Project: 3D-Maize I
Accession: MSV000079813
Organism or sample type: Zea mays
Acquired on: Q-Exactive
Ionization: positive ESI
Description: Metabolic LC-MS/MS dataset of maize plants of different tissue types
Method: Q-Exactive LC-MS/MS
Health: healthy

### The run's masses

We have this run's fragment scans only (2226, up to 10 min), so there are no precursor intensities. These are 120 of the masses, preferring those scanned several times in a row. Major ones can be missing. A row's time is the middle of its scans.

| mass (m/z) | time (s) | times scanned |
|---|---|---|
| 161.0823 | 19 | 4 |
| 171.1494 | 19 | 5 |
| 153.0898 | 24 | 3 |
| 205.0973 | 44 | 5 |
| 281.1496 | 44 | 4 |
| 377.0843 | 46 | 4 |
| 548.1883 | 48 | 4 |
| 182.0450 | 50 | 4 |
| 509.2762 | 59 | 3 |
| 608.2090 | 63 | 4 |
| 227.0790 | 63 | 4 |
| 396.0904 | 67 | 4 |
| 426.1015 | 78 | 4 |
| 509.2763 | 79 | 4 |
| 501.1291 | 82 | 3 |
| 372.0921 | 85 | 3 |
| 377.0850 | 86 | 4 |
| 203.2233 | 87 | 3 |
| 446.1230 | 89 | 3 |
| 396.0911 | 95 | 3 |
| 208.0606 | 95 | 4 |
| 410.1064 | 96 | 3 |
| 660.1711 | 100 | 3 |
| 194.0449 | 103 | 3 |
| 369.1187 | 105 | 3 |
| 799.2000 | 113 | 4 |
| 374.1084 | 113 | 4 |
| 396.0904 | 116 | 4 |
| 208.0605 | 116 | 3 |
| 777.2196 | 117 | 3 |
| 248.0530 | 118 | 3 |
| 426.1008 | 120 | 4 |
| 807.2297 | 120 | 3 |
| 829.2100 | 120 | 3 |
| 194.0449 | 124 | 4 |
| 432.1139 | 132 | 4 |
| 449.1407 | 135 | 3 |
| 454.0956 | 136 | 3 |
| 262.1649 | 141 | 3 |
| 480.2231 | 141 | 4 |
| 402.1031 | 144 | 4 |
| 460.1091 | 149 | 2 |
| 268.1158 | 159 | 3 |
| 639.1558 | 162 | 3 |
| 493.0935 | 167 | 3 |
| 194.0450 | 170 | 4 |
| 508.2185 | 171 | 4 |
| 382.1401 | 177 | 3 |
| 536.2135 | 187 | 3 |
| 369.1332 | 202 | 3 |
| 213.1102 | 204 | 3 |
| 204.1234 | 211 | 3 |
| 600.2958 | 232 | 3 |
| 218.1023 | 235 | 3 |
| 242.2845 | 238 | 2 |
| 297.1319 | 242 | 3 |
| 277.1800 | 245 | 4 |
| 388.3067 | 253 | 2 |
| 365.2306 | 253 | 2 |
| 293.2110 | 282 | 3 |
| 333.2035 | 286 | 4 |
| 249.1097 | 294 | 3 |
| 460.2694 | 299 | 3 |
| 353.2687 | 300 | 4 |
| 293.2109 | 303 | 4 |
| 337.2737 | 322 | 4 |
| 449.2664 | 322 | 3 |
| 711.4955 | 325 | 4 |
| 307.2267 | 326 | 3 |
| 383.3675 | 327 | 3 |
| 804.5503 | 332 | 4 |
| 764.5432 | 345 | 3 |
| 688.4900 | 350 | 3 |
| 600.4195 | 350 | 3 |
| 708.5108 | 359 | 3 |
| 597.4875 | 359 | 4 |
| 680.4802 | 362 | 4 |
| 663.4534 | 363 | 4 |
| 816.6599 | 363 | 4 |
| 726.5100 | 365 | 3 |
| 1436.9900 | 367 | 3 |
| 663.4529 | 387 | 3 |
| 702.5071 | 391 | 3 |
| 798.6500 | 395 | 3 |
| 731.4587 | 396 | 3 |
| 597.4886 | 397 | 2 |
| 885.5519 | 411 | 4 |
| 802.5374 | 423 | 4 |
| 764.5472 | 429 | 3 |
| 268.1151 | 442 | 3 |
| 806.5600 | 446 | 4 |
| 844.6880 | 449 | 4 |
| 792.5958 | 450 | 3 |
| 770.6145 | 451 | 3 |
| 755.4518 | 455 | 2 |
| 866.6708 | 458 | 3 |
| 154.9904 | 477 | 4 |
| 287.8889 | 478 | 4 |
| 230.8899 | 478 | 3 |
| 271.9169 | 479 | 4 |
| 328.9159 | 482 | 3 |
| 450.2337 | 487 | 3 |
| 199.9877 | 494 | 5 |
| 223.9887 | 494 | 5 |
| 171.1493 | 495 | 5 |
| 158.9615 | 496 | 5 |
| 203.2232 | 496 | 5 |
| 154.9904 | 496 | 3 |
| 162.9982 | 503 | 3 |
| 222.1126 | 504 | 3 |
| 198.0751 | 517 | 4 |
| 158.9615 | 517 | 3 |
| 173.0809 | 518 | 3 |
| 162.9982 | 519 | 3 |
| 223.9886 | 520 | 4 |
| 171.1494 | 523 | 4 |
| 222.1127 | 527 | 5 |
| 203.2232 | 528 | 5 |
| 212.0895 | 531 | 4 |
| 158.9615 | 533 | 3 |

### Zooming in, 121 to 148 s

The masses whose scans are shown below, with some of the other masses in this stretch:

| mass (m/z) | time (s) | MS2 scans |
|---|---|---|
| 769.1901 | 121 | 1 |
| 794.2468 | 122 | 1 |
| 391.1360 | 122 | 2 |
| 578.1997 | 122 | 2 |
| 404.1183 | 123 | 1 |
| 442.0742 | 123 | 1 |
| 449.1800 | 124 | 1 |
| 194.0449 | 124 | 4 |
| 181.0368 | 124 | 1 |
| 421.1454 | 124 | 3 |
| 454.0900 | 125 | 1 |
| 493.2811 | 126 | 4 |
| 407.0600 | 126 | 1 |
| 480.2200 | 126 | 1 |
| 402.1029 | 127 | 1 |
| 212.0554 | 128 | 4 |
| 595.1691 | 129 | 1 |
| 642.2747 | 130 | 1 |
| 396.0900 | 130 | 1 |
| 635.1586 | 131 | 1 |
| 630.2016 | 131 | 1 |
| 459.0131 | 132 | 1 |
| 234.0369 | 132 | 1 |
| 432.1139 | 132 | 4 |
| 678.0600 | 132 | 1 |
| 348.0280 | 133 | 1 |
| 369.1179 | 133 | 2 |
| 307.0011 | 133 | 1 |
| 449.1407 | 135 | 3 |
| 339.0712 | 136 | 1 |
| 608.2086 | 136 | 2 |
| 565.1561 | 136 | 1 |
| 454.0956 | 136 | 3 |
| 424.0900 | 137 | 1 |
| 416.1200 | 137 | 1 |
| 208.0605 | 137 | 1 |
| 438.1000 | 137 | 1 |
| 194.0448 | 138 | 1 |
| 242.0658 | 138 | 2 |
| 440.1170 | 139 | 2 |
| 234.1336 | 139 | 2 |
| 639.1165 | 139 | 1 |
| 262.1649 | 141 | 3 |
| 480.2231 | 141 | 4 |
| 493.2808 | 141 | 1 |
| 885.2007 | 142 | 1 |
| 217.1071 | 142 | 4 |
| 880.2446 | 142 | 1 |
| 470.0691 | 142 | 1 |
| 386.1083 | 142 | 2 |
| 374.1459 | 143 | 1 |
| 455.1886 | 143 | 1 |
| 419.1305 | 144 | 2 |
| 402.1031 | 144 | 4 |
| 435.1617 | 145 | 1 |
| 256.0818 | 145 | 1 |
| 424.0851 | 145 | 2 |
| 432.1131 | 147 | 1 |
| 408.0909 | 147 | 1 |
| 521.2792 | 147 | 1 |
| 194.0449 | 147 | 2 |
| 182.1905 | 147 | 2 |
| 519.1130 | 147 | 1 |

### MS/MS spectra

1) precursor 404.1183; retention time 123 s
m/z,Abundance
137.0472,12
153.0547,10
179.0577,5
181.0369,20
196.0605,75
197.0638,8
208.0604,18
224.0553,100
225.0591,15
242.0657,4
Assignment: Tentatively COc1ccc2c(c1OC)OC(OC1OC(CO)C(O)C(O)C1O)C(=O)N2O or a related isomer (C16H21NO11, [M+H]+). Likely class: Organooxygen compounds.
Peak formulas, by exact mass: 137.0472: C7H7NO2+•; 153.0547: C8H9O3+; 181.0369: C8H7NO4+•; 196.0605: C9H10NO4+; 208.0604: C10H10NO4+; 224.0553: C10H10NO5+; 242.0657: C10H12NO6+

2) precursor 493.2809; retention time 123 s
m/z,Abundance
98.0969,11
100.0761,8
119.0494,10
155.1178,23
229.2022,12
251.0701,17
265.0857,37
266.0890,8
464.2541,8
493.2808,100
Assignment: Tentatively O=C1C2c3cc(ccc3OC2c2ccc(O)cc2)C2CC(O)=NCCCN1CCCCNCCCN2 or a related isomer (C28H36N4O4, [M+H]+). Likely class: 2-arylbenzofuran flavonoids.
Peak formulas, by exact mass: 98.0969: C6H12N+; 100.0761: C5H10NO+; 119.0494: C8H7O+; 155.1178: C8H15N2O+; 229.2022: C11H25N4O+; 464.2541: C27H34N3O4+; 493.2808: C28H37N4O4+ (precursor)
Structure candidates for C28H36N4O4 [M+H]+, most likely first: O=C1C2c3cc(ccc3OC2c2ccc(O)cc2)C2CC(O)=NCCCN1CCCCNCCCN2 35%; O=C1CC2NCCCNCCCCN(CCCN1)C(=O)C=Cc1ccc(O)c(c1)Oc1ccc2cc1 12%; O=C1CC2NCCCNCCCCN(CCCN1)C(=O)C1c3c(cccc32)OC1c1ccc(O)cc1 11%; O=C1CC2NCCCCNCCCN(CCCN1)C(=O)C1c3cc2ccc3OC1c1ccc(O)cc1 6%; something else 36%

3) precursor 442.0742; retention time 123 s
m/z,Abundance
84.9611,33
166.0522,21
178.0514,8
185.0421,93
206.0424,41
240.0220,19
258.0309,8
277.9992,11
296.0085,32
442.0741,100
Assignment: Elutes with scan 1, and the two masses fit one molecule, C16H21NO11, as [M+H]+ there and [M+K]+ here. So this ion is probably C16H21KNO11+.

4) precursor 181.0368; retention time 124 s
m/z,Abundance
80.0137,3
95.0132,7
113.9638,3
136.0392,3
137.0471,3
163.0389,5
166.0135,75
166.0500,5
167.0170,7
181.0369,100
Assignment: Reads as calcium adduct ion (CaC2H11N3O4+).

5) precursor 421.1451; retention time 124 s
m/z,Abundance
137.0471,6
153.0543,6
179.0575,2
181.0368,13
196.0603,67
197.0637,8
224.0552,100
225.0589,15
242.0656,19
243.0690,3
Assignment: Likely COc1ccc2c(c1OC)OC(OC1OC(CO)C(O)C(O)C1O)C(=O)N2O or a close isomer (C16H21NO11, [M+NH4]+). Likely class: Organooxygen compounds.
Peak formulas, by exact mass: 153.0543: C8H9O3+; 181.0368: C8H7NO4+•; 196.0603: C9H10NO4+; 224.0552: C10H10NO5+

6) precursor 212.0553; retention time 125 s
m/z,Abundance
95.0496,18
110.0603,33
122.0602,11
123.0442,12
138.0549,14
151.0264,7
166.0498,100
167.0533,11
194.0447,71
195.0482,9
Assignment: The ion is C9H10NO5+. Likely class: Benzoxazines.
Peak formulas, by exact mass: 95.0496: C6H7O+; 110.0603: C6H8NO+; 122.0602: C7H8NO+; 123.0442: C7H7O2+; 138.0549: C7H8NO2+; 166.0498: C8H8NO3+; 194.0447: C9H8NO4+

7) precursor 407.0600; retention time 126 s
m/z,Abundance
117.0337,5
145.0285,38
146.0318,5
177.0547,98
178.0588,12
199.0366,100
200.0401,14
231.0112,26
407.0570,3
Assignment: Likely formula C16H16O11 ([M+Na]+, ion C16H16NaO11+).
Peak formulas, by exact mass: 117.0337: C8H5O+; 145.0285: C9H5O2+; 177.0547: C10H9O3+; 199.0366: C10H8NaO3+; 231.0112: C6H8NaO8+; 407.0570: C16H16NaO11+ (precursor)
Structure candidates for C16H16O11 [M+Na]+, most likely first: 2-Feruloylhydroxycitric acid, COc1cc(C=CC(=O)OC(C(=O)O)C(O)(CC(=O)O)C(=O)O)ccc1O 45%; something else 55%

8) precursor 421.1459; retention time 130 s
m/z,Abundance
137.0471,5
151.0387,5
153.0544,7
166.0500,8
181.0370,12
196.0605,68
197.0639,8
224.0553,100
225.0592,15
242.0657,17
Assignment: Likely COc1ccc2c(c1OC)OC(OC1OC(CO)C(O)C(O)C1O)C(=O)N2O or a close isomer (C16H21NO11, [M+NH4]+). Likely class: Organooxygen compounds.
Peak formulas, by exact mass: 151.0387: C8H7O3+; 153.0544: C8H9O3+; 166.0500: C8H8NO3+; 181.0370: C8H7NO4+•; 196.0605: C9H10NO4+; 224.0553: C10H10NO5+; 242.0657: C10H12NO6+

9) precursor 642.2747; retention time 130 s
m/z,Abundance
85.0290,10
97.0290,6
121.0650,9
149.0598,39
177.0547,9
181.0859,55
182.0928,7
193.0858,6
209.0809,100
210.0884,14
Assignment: Likely formula C30H40O14 ([M+NH4]+, ion C30H44NO14+).
Peak formulas, by exact mass: 85.0290: C4H5O2+; 97.0290: C5H5O2+; 121.0650: C8H9O+; 149.0598: C9H9O2+; 177.0547: C10H9O3+; 181.0859: C10H13O3+; 193.0858: C11H13O3+; 209.0809: C11H13O4+; 210.0884: C11H14O4+•

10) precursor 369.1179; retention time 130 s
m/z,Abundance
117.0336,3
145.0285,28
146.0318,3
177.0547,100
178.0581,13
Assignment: [M+H]+ of C17H20O9; best candidate, uncertain: 3-O-Feruloylquinic acid, COc1cc(C=CC(=O)OC2CC(O)(C(=O)O)CC(O)C2O)ccc1O. Likely class: Organooxygen compounds.
Peak formulas, by exact mass: 145.0285: C9H5O2+; 177.0547: C10H9O3+
Structure candidates for C17H20O9 [M+H]+, most likely first: 3-O-Feruloylquinic acid, COc1cc(C=CC(=O)OC2CC(O)(C(=O)O)CC(O)C2O)ccc1O 67%; COc1ccc(C=CC(=O)OC2CC(O)(C(=O)O)CC(O)C2O)cc1O 8%; 4-Feruloylquinic acid, COc1cc(C=CC(=O)OC2C(O)CC(O)(C(=O)O)CC2O)ccc1O 4%; something else 21%

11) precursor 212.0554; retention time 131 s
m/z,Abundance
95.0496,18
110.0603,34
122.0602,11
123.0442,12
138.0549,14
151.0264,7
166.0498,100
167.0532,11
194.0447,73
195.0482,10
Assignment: Likely DIMBOA, COc1ccc2c(c1)OC(O)C(=O)N2O (C9H9NO5, [M+H]+). Likely class: Benzoxazines.
Peak formulas, by exact mass: 95.0496: C6H7O+; 110.0603: C6H8NO+; 122.0602: C7H8NO+; 123.0442: C7H7O2+; 138.0549: C7H8NO2+; 166.0498: C8H8NO3+; 194.0447: C9H8NO4+
Structure candidates for C9H9NO5 [M+H]+, most likely first: DIMBOA, COc1ccc2c(c1)OC(O)C(=O)N2O 80%; something else 20%

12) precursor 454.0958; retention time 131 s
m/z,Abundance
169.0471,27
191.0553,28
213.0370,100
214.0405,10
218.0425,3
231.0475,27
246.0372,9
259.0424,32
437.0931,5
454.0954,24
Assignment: Likely formula C17H21NO12 ([M+Na]+, ion C17H21NNaO12+). Another ion of the same compound would help confirm this.
Peak formulas, by exact mass: 169.0471: C6H10NaO4+; 191.0553: C7H11O6+; 213.0370: C7H10NaO6+; 231.0475: C7H12NaO7+; 246.0372: C10H9NNaO5+; 259.0424: C8H12NaO8+; 454.0954: C17H21NNaO12+ (precursor)

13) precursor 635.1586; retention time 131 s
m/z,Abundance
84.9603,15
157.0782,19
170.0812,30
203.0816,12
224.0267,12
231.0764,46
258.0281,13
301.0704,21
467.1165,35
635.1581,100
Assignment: The ion is C27H32NaO16+. Another ion of the same compound would help confirm this.

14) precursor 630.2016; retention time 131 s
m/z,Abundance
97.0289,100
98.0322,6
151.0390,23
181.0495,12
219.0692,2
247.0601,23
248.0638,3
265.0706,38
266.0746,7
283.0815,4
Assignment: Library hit: c1(OC2OC(CO)C(O)C(O)C2OC2OCC(O)(COC(=O)c3ccc(O)c(OC)c3)C2O)ccc(C(=O)O)cc1OC; C27H32O16; [M+NH4]+. Regioisomers cannot be ruled out by MS2. Compound class: Phenylpropanoids and polyketides > Tannins.
Peak formulas, by exact mass: 97.0289: C5H5O2+; 151.0390: C8H7O3+; 181.0495: C9H9O4+; 247.0601: C13H11O5+; 265.0706: C13H13O6+; 283.0815: C13H15O7+

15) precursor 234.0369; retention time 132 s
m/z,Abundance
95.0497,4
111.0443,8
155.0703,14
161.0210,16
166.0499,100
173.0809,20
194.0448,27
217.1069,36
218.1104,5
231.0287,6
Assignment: Best ion formula, uncertain: C9H9NNaO5+.
Peak formulas, by exact mass: 95.0497: C6H7O+; 111.0443: C6H7O2+; 161.0210: C7H6NaO3+; 166.0499: C8H8NO3+; 194.0448: C9H8NO4+
Structure candidates for C9H9NO5 [M+Na]+, most likely first: Topaquinone, NC(CC1=CC(=O)C(=O)C=C1O)C(=O)O 10%; something else 90%

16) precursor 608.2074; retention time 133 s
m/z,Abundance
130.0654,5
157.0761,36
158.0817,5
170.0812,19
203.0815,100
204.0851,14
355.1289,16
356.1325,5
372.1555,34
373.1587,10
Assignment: By mass alone: 157.0761 C10H9N2+, 130.0654 C9H8N+.

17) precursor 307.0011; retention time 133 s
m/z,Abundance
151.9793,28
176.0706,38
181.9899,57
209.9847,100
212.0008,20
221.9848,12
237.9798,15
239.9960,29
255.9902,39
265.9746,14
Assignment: Reads as iron adduct ion (FeC11H11N2O5+).

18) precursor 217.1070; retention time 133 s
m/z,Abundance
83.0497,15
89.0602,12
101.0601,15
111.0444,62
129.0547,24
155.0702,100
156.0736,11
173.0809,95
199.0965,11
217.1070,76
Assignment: The ion is C10H17O5+.
Peak formulas, by exact mass: 83.0497: C5H7O+; 89.0602: C4H9O2+; 101.0601: C5H9O2+; 111.0444: C6H7O2+; 129.0547: C6H9O3+; 155.0702: C8H11O3+; 173.0809: C8H13O4+; 199.0965: C10H15O4+; 217.1070: C10H17O5+ (precursor)

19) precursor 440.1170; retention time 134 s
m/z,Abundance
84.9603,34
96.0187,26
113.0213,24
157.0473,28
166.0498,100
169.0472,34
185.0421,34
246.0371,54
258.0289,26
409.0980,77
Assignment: Likely formula C17H23NO11 ([M+Na]+, ion C17H23NNaO11+).
Peak formulas, by exact mass: 113.0213: C3H6NaO3+; 157.0473: C5H10NaO4+; 166.0498: C8H8NO3+; 169.0472: C6H10NaO4+; 185.0421: C6H10NaO5+; 246.0371: C10H9NNaO5+; 409.0980: C16H20NNaO10+•
Structure candidates for C17H23NO11 [M+Na]+, most likely first: HDM2BOA-glucoside, COc1ccc2c(c1OC)OC(OC1OC(CO)C(O)C(O)C1O)C(=O)N2OC 44%; something else 56%

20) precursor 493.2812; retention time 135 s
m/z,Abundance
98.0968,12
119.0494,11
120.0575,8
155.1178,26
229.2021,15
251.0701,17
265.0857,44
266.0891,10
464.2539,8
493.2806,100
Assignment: Tentatively O=C1C2c3cc(ccc3OC2c2ccc(O)cc2)C2CC(O)=NCCCN1CCCCNCCCN2 or a related isomer (C28H36N4O4, [M+H]+). Likely class: 2-arylbenzofuran flavonoids.
Peak formulas, by exact mass: 98.0968: C6H12N+; 119.0494: C8H7O+; 120.0575: C8H8O+•; 155.1178: C8H15N2O+; 229.2021: C11H25N4O+; 464.2539: C27H34N3O4+; 493.2806: C28H37N4O4+ (precursor)
Structure candidates for C28H36N4O4 [M+H]+, most likely first: O=C1C2c3cc(ccc3OC2c2ccc(O)cc2)C2CC(O)=NCCCN1CCCCNCCCN2 35%; O=C1CC2NCCCNCCCCN(CCCN1)C(=O)C=Cc1ccc(O)c(c1)Oc1ccc2cc1 12%; O=C1CC2NCCCNCCCCN(CCCN1)C(=O)C1c3c(cccc32)OC1c1ccc(O)cc1 11%; O=C1CC2NCCCCNCCCN(CCCN1)C(=O)C1c3cc2ccc3OC1c1ccc(O)cc1 6%; something else 36%

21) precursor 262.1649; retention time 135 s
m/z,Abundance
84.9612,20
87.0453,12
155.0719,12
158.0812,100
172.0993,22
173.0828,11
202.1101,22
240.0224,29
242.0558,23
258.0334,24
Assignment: By mass alone: 173.0828 C9H9N4+.

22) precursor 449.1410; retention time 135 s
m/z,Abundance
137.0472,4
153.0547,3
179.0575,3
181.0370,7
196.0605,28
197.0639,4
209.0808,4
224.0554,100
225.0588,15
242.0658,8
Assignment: Elutes with scan 12, and together they fit one molecule, C17H21NO12, as [M+Na]+ there and [M+NH4]+ here. So this ion is probably C17H25N2O12+.
Peak formulas, by exact mass: 196.0605: C9H10NO4+; 224.0554: C10H10NO5+; 242.0658: C10H12NO6+

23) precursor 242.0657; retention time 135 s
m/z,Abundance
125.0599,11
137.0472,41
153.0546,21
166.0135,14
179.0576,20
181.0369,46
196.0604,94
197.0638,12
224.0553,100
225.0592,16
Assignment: Likely formula C10H11NO6 ([M+H]+, ion C10H12NO6+).
Peak formulas, by exact mass: 125.0599: C7H9O2+; 137.0472: C7H7NO2+•; 153.0546: C8H9O3+; 166.0135: C7H4NO4+; 179.0576: C9H9NO3+•; 181.0369: C8H7NO4+•; 196.0604: C9H10NO4+; 224.0553: C10H10NO5+
Structure candidates for C10H11NO6 [M+H]+, most likely first: 2,4-Dihydroxy-7,8-dimethoxy-2H-1,4-benzoxazin-3(4H)-one, COc1ccc2c(c1OC)OC(O)C(=O)N2O 15%; 2,4-Dihydroxy-6,7-dimethoxy-2H-1,4-benzoxazin-3(4H)-one, COc1cc2c(cc1OC)N(O)C(=O)C(O)O2 8%; COc1cc(CC(=O)O)c([N+](=O)[O-])cc1OC 4%; something else 73%

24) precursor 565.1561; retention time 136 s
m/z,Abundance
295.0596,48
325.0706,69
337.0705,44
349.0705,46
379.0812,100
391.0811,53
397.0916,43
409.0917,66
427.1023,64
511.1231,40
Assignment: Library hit: Isoschaftoside; C26H28O14; [M+H]+; O=c1cc(-c2ccc(O)cc2)oc2c(C3OC(CO)C(O)C(O)C3O)c(O)c(C3OCC(O)C(O)C3O)c(O)c12. (Phenylpropanoids and polyketides / Flavonoids).
Peak formulas, by exact mass: 325.0706: C18H13O6+; 337.0705: C19H13O6+; 397.0916: C21H17O8+; 427.1023: C22H19O9+; 511.1231: C26H23O11+

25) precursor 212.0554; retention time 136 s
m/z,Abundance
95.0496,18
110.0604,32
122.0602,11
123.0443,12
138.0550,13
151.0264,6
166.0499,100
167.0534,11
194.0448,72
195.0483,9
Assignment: Likely DIMBOA, COc1ccc2c(c1)OC(O)C(=O)N2O (C9H9NO5, [M+H]+). Likely class: Benzoxazines.
Peak formulas, by exact mass: 95.0496: C6H7O+; 110.0604: C6H8NO+; 122.0602: C7H8NO+; 123.0443: C7H7O2+; 138.0550: C7H8NO2+; 166.0499: C8H8NO3+; 194.0448: C9H8NO4+
Structure candidates for C9H9NO5 [M+H]+, most likely first: DIMBOA, COc1ccc2c(c1)OC(O)C(=O)N2O 80%; something else 20%

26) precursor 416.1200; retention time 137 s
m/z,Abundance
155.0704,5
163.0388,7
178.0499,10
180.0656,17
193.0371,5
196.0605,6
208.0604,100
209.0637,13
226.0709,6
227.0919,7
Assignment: Best ion formula, uncertain: C17H22NO11+.
Peak formulas, by exact mass: 155.0704: C8H11O3+; 163.0388: C9H7O3+; 178.0499: C9H8NO3+; 180.0656: C9H10NO3+; 196.0605: C9H10NO4+; 208.0604: C10H10NO4+; 226.0709: C10H12NO5+; 227.0919: C11H15O5+

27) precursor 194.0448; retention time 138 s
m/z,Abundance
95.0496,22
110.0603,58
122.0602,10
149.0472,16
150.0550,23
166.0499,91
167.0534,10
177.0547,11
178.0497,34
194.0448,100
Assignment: The ion is C9H8NO4+.
Peak formulas, by exact mass: 95.0496: C6H7O+; 110.0603: C6H8NO+; 122.0602: C7H8NO+; 149.0472: C8H7NO2+•; 150.0550: C8H8NO2+; 166.0499: C8H8NO3+; 194.0448: C9H8NO4+ (precursor)

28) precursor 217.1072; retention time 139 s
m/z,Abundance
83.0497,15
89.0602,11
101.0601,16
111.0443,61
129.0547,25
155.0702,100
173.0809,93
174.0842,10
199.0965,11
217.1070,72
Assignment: Tentatively Lactone G (AA-DEG), O=C1CCCCC(=O)OCCOCCO1 or a related isomer (C10H16O5, [M+H]+).
Peak formulas, by exact mass: 83.0497: C5H7O+; 89.0602: C4H9O2+; 101.0601: C5H9O2+; 111.0443: C6H7O2+; 129.0547: C6H9O3+; 155.0702: C8H11O3+; 173.0809: C8H13O4+; 199.0965: C10H15O4+; 217.1070: C10H17O5+ (precursor)
Structure candidates for C10H16O5 [M+H]+, most likely first: Lactone G (AA-DEG), O=C1CCCCC(=O)OCCOCCO1 31%; something else 69%

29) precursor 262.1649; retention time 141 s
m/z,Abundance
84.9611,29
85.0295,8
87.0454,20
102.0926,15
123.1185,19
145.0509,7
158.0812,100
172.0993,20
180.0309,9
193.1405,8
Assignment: Best ion formula, uncertain: C12H24NO5+.
Peak formulas, by exact mass: 85.0295: C4H5O2+; 102.0926: C5H12NO+; 145.0509: C6H9O4+; 158.0812: C7H12NO3+

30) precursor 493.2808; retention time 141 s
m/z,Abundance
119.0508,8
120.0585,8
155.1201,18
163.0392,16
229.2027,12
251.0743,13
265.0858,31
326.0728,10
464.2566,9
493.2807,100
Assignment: Likely formula C28H36N4O4 ([M+H]+, ion C28H37N4O4+). This scan alone may not settle the call.
Peak formulas, by exact mass: 163.0392: C9H7O3+; 229.2027: C11H25N4O+; 265.0858: C17H13O3+; 464.2566: C27H34N3O4+; 493.2807: C28H37N4O4+ (precursor)
Structure candidates for C28H36N4O4 [M+H]+, most likely first: O=C1C2c3cc(ccc3OC2c2ccc(O)cc2)C2CC(O)=NCCCN1CCCCNCCCN2 22%; O=C1CC2NCCCNCCCCN(CCCN1)C(=O)C=Cc1ccc(O)c(c1)Oc1ccc2cc1 12%; O=C1CC2NCCCNCCCCN(CCCN1)C(=O)C1c3c(cccc32)OC1c1ccc(O)cc1 12%; something else 54%

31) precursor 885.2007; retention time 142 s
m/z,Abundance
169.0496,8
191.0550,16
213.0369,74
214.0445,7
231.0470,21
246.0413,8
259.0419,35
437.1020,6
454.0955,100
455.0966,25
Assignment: Best ion formula, uncertain: C34H42N2NaO24+. Another ion of the same compound would help confirm this.
Peak formulas, by exact mass: 169.0496: C8H9O4+; 191.0550: C7H11O6+; 231.0470: C4H11N2O9+; 246.0413: C12H8NO5+; 259.0419: C5H11N2O10+

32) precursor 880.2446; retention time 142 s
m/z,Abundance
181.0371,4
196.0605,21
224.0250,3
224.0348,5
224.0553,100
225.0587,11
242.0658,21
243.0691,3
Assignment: Best ion formula, uncertain: C34H46N3O24+. Another ion of the same compound would help confirm this.
Peak formulas, by exact mass: 196.0605: C9H10NO4+; 224.0553: C10H10NO5+; 242.0658: C10H12NO6+

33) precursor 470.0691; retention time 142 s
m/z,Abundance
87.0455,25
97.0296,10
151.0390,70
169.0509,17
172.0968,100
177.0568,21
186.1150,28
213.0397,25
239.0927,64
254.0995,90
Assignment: Likely formula C17H21NO12 ([M+K]+, ion C17H21KNO12+). Another ion of the same compound would help confirm this.
Peak formulas, by exact mass: 97.0296: C5H5O2+; 151.0390: C8H7O3+; 169.0509: C8H9O4+; 172.0968: C8H14NO3+; 213.0397: C9H9O6+; 239.0927: C12H15O5+

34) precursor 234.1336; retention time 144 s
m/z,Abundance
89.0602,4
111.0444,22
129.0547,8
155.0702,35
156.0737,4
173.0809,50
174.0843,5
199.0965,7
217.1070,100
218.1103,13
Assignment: The ion is C10H20NO5+.
Peak formulas, by exact mass: 89.0602: C4H9O2+; 111.0444: C6H7O2+; 129.0547: C6H9O3+; 155.0702: C8H11O3+; 173.0809: C8H13O4+; 199.0965: C10H15O4+; 217.1070: C10H17O5+

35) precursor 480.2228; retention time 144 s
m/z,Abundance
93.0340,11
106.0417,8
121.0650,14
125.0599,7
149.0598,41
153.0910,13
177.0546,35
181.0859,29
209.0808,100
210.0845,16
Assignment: Likely formula C24H30O9 ([M+NH4]+, ion C24H34NO9+).
Peak formulas, by exact mass: 93.0340: C6H5O+; 121.0650: C8H9O+; 125.0599: C7H9O2+; 149.0598: C9H9O2+; 153.0910: C9H13O2+; 177.0546: C10H9O3+; 181.0859: C10H13O3+; 209.0808: C11H13O4+

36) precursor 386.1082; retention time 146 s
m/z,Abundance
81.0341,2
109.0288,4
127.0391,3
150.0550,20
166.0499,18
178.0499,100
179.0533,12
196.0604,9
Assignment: Likely formula C16H19NO10 ([M+H]+, ion C16H20NO10+).
Peak formulas, by exact mass: 150.0550: C8H8NO2+; 166.0499: C8H8NO3+; 178.0499: C9H8NO3+; 196.0604: C9H10NO4+

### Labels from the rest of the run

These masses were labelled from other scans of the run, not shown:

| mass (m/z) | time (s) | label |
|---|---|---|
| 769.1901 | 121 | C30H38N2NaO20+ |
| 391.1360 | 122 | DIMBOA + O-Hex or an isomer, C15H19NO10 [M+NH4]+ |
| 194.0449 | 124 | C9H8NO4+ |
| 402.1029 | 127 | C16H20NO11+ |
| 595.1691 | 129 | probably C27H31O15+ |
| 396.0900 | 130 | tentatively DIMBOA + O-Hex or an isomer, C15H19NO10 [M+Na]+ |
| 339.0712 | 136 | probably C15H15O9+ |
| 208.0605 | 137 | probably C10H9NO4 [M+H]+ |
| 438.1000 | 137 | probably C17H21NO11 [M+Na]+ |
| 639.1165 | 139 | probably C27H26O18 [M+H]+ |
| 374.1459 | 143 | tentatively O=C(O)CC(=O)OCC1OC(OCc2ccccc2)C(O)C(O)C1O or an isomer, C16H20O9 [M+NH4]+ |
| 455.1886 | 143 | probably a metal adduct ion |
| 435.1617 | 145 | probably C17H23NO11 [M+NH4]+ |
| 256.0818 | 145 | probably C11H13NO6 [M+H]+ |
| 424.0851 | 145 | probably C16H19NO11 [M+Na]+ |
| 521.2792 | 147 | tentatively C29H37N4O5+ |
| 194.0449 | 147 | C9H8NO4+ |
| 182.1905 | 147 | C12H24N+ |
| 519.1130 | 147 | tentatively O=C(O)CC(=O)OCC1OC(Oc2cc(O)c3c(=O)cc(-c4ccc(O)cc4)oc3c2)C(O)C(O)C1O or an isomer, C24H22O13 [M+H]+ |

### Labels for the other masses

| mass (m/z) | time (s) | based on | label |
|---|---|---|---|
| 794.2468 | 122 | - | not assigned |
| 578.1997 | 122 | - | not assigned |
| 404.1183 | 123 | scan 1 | tentatively COc1ccc2c(c1OC)OC(OC1OC(CO)C(O)C(O)C1O)C(=O)N2O or an isomer, C16H21NO11 [M+H]+ |
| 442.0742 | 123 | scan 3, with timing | probably [M+K]+ of the molecule that gives 404.1183 (C16H21NO11) |
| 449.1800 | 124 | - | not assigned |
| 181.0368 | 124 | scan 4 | probably a calcium adduct ion |
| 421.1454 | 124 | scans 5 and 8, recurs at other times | likely COc1ccc2c(c1OC)OC(OC1OC(CO)C(O)C(O)C1O)C(=O)N2O or an isomer, C16H21NO11 [M+NH4]+ (perhaps background, or a peak's tail) |
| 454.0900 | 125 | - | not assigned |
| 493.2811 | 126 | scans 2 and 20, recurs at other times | tentatively O=C1C2c3cc(ccc3OC2c2ccc(O)cc2)C2CC(O)=NCCCN1CCCCNCCCN2 or an isomer, C28H36N4O4 [M+H]+ (perhaps background, or a peak's tail) |
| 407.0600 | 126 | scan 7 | probably C16H16O11 [M+Na]+ |
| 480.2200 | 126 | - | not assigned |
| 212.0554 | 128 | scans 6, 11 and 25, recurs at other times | likely DIMBOA, C9H9NO5 [M+H]+ (perhaps background, or a peak's tail) |
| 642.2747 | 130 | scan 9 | probably C30H40O14 [M+NH4]+ |
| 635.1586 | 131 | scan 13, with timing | probably [M+Na]+ of the molecule that gives 630.2016 (C27H32O16) |
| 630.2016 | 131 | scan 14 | putatively COc1cc(C(=O)OCC2(O)COC(OC3C(Oc4ccc(C(=O)O)cc4OC)OC(CO)C(O)C3O)C2O)ccc1O or an isomer, C27H32O16 [M+NH4]+ |
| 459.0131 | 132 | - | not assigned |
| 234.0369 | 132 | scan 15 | tentatively C9H9NNaO5+ |
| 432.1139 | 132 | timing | probably [M+H]+ of the molecule that gives 449.1407 (C17H21NO12) |
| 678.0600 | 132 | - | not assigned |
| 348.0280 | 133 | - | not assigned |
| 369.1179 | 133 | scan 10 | tentatively 3-O-Feruloylquinic acid, C17H20O9 [M+H]+ |
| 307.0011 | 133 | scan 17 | probably an iron adduct ion |
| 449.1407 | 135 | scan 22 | probably C17H21NO12 [M+NH4]+ |
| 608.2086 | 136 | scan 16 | not assigned |
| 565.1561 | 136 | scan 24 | putatively Isoschaftoside, C26H28O14 [M+H]+ |
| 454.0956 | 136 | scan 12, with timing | probably [M+Na]+ of the molecule that gives 449.1407 (C17H21NO12) |
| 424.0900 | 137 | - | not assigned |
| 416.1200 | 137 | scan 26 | tentatively C17H22NO11+ |
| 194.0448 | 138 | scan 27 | C9H8NO4+ |
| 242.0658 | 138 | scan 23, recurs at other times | probably C10H11NO6 [M+H]+ (perhaps background, or a peak's tail) |
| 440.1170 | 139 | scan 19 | probably C17H23NO11 [M+Na]+ |
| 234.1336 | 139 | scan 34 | C10H20NO5+ |
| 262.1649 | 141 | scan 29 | tentatively C12H24NO5+ |
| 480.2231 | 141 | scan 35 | probably C24H30O9 [M+NH4]+ |
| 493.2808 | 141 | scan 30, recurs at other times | probably C28H36N4O4 [M+H]+ (perhaps background, or a peak's tail) |
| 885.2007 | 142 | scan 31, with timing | probably [2M+Na]+ of the molecule that gives 470.0691 (C17H21NO12) |
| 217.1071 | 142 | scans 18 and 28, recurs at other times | tentatively Lactone G (AA-DEG) or an isomer, C10H16O5 [M+H]+, usually a lab contaminant (perhaps background, or a peak's tail) |
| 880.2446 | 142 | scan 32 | tentatively C34H46N3O24+ |
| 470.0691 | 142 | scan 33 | probably C17H21NO12 [M+K]+ |
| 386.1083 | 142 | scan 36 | probably C16H19NO10 [M+H]+ |
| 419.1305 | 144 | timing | probably [M+NH4]+ of the molecule that gives 424.0851 (C16H19NO11) |
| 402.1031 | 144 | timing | probably [M+H]+ of the molecule that gives 424.0851 (C16H19NO11) |
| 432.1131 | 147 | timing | probably [M+H]+ of the molecule that gives 470.0691 (C17H21NO12) |
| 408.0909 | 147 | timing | probably [M+Na]+ of the molecule that gives 386.1083 (C16H19NO10) |

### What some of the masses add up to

- At 123 s, 2 masses probably come from one molecule, tentatively COc1ccc2c(c1OC)OC(OC1OC(CO)C(O)C(O)C1O)C(=O)N2O or an isomer (C16H21NO11): 404.1183 [M+H]+ and 442.0742 [M+K]+.
- At 131 s, 2 masses probably come from one molecule, putatively COc1cc(C(=O)OCC2(O)COC(OC3C(Oc4ccc(C(=O)O)cc4OC)OC(CO)C(O)C3O)C2O)ccc1O or an isomer (C27H32O16): 630.2016 [M+NH4]+ and 635.1586 [M+Na]+.
- At 135 s, 3 masses probably come from one molecule, C17H21NO12: 449.1407 [M+NH4]+, 432.1139 [M+H]+ and 454.0956 [M+Na]+.
- At 142 s, 3 masses probably come from one molecule, C17H21NO12: 470.0691 [M+K]+, 432.1131 [M+H]+ and 885.2007 [2M+Na]+.
- At 142 s, 2 masses probably come from one molecule, C16H19NO10: 386.1083 [M+H]+ and 408.0909 [M+Na]+.
- At 145 s, 3 masses probably come from one molecule, C16H19NO11: 424.0851 [M+Na]+, 402.1031 [M+H]+ and 419.1305 [M+NH4]+.